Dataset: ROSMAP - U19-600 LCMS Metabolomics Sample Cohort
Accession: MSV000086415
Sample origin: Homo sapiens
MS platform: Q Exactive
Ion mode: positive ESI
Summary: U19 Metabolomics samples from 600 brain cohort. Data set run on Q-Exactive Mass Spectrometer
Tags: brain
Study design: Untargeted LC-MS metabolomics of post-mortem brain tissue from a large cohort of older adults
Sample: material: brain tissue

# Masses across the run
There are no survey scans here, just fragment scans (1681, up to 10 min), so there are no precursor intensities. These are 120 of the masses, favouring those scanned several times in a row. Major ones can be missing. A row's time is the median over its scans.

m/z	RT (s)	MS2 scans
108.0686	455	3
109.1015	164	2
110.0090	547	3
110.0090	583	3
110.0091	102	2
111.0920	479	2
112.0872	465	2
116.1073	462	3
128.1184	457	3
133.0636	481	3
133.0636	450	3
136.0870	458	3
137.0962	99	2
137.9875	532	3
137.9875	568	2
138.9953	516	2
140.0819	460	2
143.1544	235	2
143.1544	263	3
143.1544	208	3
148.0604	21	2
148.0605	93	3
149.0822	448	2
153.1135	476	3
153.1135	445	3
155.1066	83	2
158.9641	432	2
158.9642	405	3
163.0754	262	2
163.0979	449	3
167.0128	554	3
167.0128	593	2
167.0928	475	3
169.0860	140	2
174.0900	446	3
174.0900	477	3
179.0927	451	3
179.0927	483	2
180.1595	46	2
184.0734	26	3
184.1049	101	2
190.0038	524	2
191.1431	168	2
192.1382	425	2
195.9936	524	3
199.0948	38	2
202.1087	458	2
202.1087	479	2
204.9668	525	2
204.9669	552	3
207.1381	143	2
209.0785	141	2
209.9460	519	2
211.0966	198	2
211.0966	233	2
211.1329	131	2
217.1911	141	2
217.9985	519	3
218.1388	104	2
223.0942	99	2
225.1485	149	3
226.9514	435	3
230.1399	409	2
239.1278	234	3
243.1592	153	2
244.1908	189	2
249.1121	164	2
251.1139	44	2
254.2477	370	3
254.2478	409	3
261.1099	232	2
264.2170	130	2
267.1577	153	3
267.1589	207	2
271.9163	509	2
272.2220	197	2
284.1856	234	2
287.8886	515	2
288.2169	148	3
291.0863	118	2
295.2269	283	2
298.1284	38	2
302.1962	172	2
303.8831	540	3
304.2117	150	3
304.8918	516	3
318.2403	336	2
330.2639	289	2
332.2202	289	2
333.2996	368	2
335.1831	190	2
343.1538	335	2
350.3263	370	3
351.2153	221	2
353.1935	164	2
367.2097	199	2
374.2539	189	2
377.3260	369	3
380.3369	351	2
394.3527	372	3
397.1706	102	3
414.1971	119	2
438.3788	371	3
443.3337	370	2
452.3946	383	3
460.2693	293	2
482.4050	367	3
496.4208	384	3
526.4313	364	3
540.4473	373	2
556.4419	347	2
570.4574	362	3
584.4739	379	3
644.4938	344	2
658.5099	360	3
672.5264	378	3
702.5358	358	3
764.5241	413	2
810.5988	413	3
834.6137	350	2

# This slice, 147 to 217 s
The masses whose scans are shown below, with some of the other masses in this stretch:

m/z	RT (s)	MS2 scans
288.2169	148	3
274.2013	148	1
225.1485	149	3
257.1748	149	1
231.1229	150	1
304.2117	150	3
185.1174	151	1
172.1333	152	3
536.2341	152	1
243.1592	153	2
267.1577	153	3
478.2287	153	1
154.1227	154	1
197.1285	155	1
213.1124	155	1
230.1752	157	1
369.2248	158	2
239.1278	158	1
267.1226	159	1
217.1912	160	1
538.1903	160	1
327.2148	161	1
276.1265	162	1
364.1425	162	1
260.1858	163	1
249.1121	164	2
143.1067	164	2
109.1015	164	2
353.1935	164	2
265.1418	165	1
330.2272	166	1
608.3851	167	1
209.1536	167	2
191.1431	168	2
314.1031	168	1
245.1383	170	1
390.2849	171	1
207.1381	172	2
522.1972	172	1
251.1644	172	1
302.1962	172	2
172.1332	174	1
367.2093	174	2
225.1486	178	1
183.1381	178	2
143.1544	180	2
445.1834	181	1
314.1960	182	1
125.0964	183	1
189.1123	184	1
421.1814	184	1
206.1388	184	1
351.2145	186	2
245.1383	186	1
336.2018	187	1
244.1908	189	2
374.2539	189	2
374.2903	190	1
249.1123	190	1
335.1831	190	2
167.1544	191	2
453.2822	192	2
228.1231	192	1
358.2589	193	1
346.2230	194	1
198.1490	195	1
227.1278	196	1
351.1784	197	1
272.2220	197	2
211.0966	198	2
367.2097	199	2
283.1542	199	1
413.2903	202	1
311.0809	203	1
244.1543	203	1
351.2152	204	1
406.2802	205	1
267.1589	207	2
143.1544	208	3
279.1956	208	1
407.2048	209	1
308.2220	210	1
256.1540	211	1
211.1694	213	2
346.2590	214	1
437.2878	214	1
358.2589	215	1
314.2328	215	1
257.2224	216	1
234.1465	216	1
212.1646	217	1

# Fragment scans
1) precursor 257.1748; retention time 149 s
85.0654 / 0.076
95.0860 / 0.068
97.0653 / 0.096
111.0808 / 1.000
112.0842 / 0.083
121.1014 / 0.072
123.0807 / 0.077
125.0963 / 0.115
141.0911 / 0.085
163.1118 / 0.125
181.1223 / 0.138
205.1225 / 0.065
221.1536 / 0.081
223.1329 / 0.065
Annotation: The ion is C14H25O4+. Estimated probability 0.99.

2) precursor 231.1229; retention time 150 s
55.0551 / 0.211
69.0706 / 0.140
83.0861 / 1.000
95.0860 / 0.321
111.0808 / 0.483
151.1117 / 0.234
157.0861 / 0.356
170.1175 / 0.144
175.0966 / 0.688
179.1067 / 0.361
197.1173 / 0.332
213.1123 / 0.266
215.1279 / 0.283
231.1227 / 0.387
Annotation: Ion C11H19O5+, likely [M+H]+ of C11H18O5; structure open. Estimated probability 0.79.
Structure candidates for C11H18O5 [M+H]+, most likely first: 8-(oxiran-2-ylmethoxy)-8-oxooctanoic acid, O=C(O)CCCCCCC(=O)OCC1CO1 12% | something else 88%

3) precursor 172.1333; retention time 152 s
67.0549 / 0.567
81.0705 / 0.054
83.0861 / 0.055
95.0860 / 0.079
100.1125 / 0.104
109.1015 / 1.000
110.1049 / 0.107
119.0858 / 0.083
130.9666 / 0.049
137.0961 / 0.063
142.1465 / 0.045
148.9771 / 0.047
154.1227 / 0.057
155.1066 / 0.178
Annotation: Ion C9H18NO2+, likely [M+NH4]+ of C9H14O2; structure open. Estimated probability 0.94.

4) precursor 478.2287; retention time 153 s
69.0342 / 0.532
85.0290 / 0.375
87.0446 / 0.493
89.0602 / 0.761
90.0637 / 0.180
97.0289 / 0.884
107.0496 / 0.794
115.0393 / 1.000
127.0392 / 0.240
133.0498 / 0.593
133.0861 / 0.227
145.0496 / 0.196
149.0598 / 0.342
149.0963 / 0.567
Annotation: The ion is C21H36NO11+. Estimated probability 0.99.

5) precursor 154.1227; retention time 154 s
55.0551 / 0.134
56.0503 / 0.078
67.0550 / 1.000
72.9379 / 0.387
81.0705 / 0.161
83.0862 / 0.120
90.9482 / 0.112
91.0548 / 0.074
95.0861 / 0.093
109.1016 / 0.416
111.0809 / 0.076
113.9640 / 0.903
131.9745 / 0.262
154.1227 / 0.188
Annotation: The ion is C9H16NO+. Estimated probability 0.99.

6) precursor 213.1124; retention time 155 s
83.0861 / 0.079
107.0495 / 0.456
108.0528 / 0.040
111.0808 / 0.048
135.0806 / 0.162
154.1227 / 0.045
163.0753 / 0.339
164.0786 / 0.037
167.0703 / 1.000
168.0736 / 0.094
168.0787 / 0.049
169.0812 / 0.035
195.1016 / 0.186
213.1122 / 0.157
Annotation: The ion is C11H17O4+. Estimated probability 1.00. Class: Phenols.

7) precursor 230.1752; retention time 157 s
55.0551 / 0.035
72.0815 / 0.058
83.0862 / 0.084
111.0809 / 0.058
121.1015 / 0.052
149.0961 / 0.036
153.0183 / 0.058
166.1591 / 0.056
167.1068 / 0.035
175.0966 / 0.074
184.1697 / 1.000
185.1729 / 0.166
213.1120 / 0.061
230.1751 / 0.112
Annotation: Ion C12H24NO3+, likely [M+H]+ of C12H23NO3; structure open. Estimated probability 0.96. Class: Carboxylic acids and derivatives.

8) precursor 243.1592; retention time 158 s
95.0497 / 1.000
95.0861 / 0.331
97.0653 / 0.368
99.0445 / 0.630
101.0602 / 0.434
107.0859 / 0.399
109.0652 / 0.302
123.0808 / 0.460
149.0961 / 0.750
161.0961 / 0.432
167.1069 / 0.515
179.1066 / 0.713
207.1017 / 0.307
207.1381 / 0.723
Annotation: Ion C13H23O4+, likely [M+H]+ of C13H22O4; structure open. Estimated probability 0.86.

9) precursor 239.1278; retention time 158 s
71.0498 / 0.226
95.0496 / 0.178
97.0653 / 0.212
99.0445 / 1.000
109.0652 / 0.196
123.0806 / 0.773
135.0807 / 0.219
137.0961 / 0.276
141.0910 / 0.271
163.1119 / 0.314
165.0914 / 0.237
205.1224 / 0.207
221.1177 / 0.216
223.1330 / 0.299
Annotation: Ion C13H19O4+, likely [M+H]+ of C13H18O4; structure open. This scan alone may not settle the call. Estimated probability 0.70.

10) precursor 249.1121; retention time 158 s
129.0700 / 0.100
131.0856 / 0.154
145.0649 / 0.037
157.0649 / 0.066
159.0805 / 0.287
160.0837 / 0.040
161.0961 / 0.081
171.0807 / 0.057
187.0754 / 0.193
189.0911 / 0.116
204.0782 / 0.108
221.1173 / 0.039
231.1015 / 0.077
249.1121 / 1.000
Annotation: The ion is C14H17O4+. Estimated probability 1.00.

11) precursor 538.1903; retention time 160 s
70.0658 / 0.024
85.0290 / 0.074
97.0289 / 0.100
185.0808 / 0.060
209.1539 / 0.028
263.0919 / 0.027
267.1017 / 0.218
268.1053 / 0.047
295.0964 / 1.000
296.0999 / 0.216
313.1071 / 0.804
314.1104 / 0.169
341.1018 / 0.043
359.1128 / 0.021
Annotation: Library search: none. Formula: undetermined. Fragments with one fitting formula: 97.0289 C5H5O2+, 85.0290 C4H5O2+.

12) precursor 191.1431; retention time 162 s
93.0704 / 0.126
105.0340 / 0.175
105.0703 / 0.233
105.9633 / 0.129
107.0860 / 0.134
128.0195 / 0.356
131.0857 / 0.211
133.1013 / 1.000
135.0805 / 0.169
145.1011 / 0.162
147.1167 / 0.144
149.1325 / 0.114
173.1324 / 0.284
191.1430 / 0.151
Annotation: The ion is C13H19O+. Estimated probability 1.00.

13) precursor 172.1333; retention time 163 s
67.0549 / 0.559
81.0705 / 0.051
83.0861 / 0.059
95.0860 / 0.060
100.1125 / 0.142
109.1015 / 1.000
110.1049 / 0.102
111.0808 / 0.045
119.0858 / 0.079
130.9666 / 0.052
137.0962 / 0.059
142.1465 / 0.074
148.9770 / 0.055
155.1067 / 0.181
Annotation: Ion C9H18NO2+, likely [M+NH4]+ of C9H14O2; structure open. Estimated probability 0.90.

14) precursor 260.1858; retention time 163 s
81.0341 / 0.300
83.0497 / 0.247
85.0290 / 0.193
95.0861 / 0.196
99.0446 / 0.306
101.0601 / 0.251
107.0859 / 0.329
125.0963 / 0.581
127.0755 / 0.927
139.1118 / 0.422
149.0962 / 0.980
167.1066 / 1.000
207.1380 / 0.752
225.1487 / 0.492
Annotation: Ion C13H26NO4+, likely [M+NH4]+ of C13H22O4; structure open. Estimated probability 0.97.

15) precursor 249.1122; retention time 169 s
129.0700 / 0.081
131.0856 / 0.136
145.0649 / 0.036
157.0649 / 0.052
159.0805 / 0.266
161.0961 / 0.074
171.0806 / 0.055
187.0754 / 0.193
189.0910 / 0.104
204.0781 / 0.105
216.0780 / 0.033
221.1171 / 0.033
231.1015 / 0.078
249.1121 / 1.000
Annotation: The ion is C14H17O4+. Estimated probability 1.00.

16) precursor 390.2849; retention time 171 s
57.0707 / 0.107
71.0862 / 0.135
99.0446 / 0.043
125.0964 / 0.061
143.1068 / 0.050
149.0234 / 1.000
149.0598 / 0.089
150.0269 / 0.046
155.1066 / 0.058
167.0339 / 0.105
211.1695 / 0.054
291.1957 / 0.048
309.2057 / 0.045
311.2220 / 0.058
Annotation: Best ion formula, uncertain: C20H40NO6+. This scan alone may not settle the call. Estimated probability 0.76.

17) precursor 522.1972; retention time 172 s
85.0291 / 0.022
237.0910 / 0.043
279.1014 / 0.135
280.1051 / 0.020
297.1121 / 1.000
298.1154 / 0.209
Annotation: Best ion formula, uncertain: C25H32NO11+. Estimated probability 0.68.

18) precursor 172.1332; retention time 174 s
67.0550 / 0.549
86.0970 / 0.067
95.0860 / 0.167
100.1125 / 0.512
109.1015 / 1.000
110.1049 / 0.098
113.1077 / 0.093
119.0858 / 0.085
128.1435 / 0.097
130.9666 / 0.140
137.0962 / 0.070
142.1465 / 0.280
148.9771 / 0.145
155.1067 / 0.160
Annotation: The ion is C9H18NO2+. Estimated probability 1.00.

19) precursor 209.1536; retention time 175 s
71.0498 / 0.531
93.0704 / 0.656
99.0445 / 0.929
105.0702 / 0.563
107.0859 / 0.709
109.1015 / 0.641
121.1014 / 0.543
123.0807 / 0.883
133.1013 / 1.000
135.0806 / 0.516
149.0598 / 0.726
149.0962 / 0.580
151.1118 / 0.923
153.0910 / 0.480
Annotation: The ion is C13H21O2+. Estimated probability 1.00.

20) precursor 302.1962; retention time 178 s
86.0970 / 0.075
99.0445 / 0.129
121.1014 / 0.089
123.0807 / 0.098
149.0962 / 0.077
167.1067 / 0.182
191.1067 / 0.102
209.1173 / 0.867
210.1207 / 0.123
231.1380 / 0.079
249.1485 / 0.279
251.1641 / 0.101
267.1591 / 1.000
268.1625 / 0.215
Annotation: Ion C15H28NO5+, likely [M+NH4]+ of C15H24O5; structure open. Estimated probability 0.98.

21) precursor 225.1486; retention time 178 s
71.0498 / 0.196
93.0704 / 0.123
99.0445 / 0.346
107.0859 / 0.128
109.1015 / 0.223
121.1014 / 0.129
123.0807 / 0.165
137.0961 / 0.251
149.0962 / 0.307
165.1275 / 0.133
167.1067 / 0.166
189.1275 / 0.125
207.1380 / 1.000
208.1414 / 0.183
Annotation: The ion is C13H21O3+. Estimated probability 1.00.

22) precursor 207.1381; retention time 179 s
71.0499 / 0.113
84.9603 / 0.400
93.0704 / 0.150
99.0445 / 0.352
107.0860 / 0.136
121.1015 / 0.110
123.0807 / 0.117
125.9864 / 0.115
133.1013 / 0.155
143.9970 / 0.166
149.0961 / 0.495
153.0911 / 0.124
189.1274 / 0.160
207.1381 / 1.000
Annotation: The ion is C13H19O2+. Estimated probability 1.00.

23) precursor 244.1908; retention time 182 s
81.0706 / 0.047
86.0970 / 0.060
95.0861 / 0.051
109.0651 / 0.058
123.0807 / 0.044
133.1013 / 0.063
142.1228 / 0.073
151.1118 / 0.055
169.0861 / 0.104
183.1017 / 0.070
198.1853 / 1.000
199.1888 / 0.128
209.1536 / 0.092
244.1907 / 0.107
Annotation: The ion is C13H26NO3+. Estimated probability 0.99.

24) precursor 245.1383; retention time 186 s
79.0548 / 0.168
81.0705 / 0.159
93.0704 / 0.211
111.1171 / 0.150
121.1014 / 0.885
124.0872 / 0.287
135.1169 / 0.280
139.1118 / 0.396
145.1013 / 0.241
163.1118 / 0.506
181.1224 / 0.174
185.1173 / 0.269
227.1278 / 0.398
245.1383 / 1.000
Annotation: Ion C12H21O5+, likely [M+H]+ of C12H20O5; structure open. Estimated probability 0.93.
Structure candidates for C12H20O5 [M+H]+, most likely first: Pandangolide 1a, CC1CCCCCC(O)C(=O)C(O)CC(=O)O1 9% | 6-[5-(carboxymethyl)oxolan-2-yl]hexanoic acid, O=C(O)CCCCCC1CCC(CC(=O)O)O1 5% | O=C(O)CCCCCCCC1OC(=O)CC1O 3% | something else 83%

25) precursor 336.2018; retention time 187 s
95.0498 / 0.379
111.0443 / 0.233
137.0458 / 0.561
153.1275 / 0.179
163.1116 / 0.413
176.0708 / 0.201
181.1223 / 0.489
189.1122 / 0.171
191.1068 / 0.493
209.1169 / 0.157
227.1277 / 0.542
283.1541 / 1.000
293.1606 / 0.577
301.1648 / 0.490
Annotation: The ion is C15H30NO7+. Estimated probability 1.00.

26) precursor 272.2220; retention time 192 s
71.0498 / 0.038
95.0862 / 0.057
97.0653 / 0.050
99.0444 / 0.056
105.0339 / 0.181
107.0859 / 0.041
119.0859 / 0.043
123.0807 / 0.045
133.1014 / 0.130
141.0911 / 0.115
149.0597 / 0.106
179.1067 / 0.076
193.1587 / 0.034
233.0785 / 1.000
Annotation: The ion is C15H30NO3+. This scan alone may not settle the call. Much of the strong signal is not assigned to this ion.

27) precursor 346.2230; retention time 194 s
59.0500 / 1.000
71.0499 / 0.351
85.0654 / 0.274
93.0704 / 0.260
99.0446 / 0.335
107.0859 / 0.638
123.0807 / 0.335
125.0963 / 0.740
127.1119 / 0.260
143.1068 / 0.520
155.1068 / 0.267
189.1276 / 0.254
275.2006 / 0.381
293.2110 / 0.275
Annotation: Ion C17H32NO6+, likely [M+NH4]+ of C17H28O6; structure open. Estimated probability 0.85.

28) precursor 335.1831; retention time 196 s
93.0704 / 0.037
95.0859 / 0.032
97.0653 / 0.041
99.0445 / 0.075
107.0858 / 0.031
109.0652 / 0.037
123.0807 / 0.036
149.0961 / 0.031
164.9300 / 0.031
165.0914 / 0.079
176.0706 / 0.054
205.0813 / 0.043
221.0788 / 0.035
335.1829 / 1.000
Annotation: The ion is C17H28NaO5+. This ion alone may not settle the call. Estimated probability 0.93.

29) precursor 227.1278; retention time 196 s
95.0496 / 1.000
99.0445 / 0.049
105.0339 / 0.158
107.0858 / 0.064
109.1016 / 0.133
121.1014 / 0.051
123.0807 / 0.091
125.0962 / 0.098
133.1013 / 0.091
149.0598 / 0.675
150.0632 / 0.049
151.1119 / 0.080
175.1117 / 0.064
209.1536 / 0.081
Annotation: The ion is C12H19O4+. Estimated probability 0.99.

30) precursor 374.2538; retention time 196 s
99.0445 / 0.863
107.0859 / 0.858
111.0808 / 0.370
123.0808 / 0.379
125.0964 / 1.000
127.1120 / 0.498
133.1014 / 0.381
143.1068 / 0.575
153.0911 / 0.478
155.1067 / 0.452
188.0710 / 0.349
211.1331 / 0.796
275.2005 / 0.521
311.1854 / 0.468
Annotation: The ion is C19H36NO6+. Estimated probability 0.93.

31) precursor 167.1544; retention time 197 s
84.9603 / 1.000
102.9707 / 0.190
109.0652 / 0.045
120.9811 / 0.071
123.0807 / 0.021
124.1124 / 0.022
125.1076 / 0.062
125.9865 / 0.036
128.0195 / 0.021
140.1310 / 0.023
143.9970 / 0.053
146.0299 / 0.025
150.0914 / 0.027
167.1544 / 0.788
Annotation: Best ion formula, uncertain: C10H19N2+. The call may need more than this one scan. Much of the strong signal is not assigned to this ion.

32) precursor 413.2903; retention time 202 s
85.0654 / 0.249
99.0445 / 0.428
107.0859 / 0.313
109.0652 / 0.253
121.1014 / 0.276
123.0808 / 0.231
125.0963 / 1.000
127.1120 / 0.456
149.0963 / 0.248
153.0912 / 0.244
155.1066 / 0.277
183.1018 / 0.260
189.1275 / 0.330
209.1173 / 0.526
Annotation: Best ion formula, uncertain: C23H41O6+. Estimated probability 0.64.

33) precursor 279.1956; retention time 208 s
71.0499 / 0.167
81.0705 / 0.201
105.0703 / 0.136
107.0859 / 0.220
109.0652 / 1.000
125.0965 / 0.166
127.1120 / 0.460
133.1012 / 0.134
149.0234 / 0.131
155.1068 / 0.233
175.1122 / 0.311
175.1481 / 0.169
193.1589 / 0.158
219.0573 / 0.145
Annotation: The ion is C17H27O3+. Estimated probability 0.98.

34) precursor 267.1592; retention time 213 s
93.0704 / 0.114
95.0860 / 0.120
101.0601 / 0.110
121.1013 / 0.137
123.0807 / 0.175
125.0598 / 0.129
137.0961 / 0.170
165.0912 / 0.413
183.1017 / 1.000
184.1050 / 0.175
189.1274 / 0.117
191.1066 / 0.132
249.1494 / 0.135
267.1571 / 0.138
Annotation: The ion is C15H23O4+. Estimated probability 1.00.

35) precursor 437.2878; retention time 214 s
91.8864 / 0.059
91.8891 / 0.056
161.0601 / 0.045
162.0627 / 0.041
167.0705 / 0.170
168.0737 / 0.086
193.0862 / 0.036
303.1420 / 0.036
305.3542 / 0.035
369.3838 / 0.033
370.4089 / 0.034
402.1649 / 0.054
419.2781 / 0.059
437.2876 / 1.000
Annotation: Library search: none. Formula: undetermined. Precursor loses H2O to 419.2781.

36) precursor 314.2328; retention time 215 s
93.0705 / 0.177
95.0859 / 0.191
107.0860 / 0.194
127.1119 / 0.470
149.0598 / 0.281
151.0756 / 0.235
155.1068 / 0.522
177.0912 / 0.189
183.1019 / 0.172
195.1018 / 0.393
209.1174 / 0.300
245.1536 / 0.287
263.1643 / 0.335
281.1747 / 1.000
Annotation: Best ion formula, uncertain: C17H32NO4+. Estimated probability 0.59.

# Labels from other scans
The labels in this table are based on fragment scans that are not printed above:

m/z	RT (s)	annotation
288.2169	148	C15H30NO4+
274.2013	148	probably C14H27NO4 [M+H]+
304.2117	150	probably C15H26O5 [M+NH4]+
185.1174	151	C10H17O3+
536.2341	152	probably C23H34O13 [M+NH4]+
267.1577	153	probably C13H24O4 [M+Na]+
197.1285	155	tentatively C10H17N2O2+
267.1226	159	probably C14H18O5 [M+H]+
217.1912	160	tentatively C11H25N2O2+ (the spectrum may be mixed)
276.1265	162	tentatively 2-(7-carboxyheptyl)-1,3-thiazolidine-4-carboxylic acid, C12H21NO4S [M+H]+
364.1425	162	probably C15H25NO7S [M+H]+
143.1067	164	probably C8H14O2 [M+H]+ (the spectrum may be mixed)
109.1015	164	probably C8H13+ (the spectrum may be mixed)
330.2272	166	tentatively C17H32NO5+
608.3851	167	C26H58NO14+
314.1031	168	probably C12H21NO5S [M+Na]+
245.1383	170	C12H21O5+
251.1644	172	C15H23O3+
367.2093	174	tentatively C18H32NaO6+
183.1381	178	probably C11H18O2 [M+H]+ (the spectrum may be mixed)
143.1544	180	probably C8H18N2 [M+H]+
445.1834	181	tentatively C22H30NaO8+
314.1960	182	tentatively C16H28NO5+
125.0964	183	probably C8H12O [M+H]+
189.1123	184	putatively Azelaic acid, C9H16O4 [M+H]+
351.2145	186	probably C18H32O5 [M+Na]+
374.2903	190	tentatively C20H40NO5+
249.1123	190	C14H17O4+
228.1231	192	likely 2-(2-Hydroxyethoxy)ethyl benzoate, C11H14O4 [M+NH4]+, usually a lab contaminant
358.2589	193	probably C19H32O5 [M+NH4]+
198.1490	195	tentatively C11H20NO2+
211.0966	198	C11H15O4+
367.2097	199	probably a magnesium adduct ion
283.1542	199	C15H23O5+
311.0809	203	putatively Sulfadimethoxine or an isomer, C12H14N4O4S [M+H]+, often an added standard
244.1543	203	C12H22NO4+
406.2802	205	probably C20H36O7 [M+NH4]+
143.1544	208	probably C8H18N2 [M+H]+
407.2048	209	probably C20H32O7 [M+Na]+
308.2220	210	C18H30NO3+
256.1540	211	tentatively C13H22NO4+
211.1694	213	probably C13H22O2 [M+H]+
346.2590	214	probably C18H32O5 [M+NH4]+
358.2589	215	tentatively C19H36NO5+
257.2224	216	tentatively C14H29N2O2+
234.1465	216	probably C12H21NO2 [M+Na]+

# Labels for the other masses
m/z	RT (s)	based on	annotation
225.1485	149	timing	probably [M+H-H2O]+ of the molecule that gives 243.1592 (C13H22O4)
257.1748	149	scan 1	C14H25O4+
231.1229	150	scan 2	probably C11H18O5 [M+H]+
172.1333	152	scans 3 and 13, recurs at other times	probably C9H14O2 [M+NH4]+ (perhaps background, or a peak's tail)
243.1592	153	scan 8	probably C13H22O4 [M+H]+
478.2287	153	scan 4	C21H36NO11+
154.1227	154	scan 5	C9H16NO+
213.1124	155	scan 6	C11H17O4+
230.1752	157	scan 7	probably C12H23NO3 [M+H]+
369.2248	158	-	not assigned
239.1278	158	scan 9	probably C13H18O4 [M+H]+
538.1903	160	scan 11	not assigned
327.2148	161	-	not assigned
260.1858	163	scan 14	probably C13H22O4 [M+NH4]+
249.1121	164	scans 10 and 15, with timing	probably [M+H-H2O]+ of the molecule that gives 267.1226 (C14H18O5)
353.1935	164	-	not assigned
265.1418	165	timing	probably [M+Na]+ of the molecule that gives 260.1858 (C13H22O4)
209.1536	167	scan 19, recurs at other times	C13H21O2+ (perhaps background, or a peak's tail)
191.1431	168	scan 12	C13H19O+
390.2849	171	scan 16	tentatively C20H40NO6+
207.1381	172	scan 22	C13H19O2+
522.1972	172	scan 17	tentatively C25H32NO11+
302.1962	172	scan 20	probably C15H24O5 [M+NH4]+
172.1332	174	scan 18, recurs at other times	C9H18NO2+ (perhaps background, or a peak's tail)
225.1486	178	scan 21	C13H21O3+
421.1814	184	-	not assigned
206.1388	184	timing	probably [M+NH4]+ of the molecule that gives 189.1123 (putatively Azelaic acid)
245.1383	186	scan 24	probably C12H20O5 [M+H]+
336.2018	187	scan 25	C15H30NO7+
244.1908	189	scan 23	C13H26NO3+
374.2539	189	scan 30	C19H36NO6+
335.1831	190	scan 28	probably C17H28NaO5+
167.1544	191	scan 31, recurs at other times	tentatively C10H19N2+ (the spectrum may be mixed) (perhaps background, or a peak's tail)
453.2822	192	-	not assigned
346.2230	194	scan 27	probably C17H28O6 [M+NH4]+
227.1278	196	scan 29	C12H19O4+
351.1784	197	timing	probably [M+Na]+ of the molecule that gives 346.2230 (C17H28O6)
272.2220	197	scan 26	probably C15H30NO3+ (the spectrum may be mixed)
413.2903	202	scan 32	tentatively C23H41O6+
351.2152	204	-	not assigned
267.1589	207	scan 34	C15H23O4+
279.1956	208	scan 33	C17H27O3+
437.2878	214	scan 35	not assigned
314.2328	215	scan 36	tentatively C17H32NO4+
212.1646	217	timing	probably [M+H]+ of the molecule that gives 234.1465 (C12H21NO2)

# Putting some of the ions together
- At 153 s, 2 masses probably come from one molecule, C13H22O4: 243.1592 [M+H]+ and 225.1485 [M+H-H2O]+.
- At 159 s, 2 masses probably come from one molecule, C14H18O5: 267.1226 [M+H]+ and 249.1121 [M+H-H2O]+.
- At 163 s, 2 masses probably come from one molecule, C13H22O4: 260.1858 [M+NH4]+ and 265.1418 [M+Na]+.
- At 184 s, 2 masses probably come from one molecule, putatively Azelaic acid (C9H16O4): 189.1123 [M+H]+ and 206.1388 [M+NH4]+.
- At 194 s, 2 masses probably come from one molecule, C17H28O6: 346.2230 [M+NH4]+ and 351.1784 [M+Na]+.
- At 216 s, 2 masses probably come from one molecule, C12H21NO2: 234.1465 [M+Na]+ and 212.1646 [M+H]+.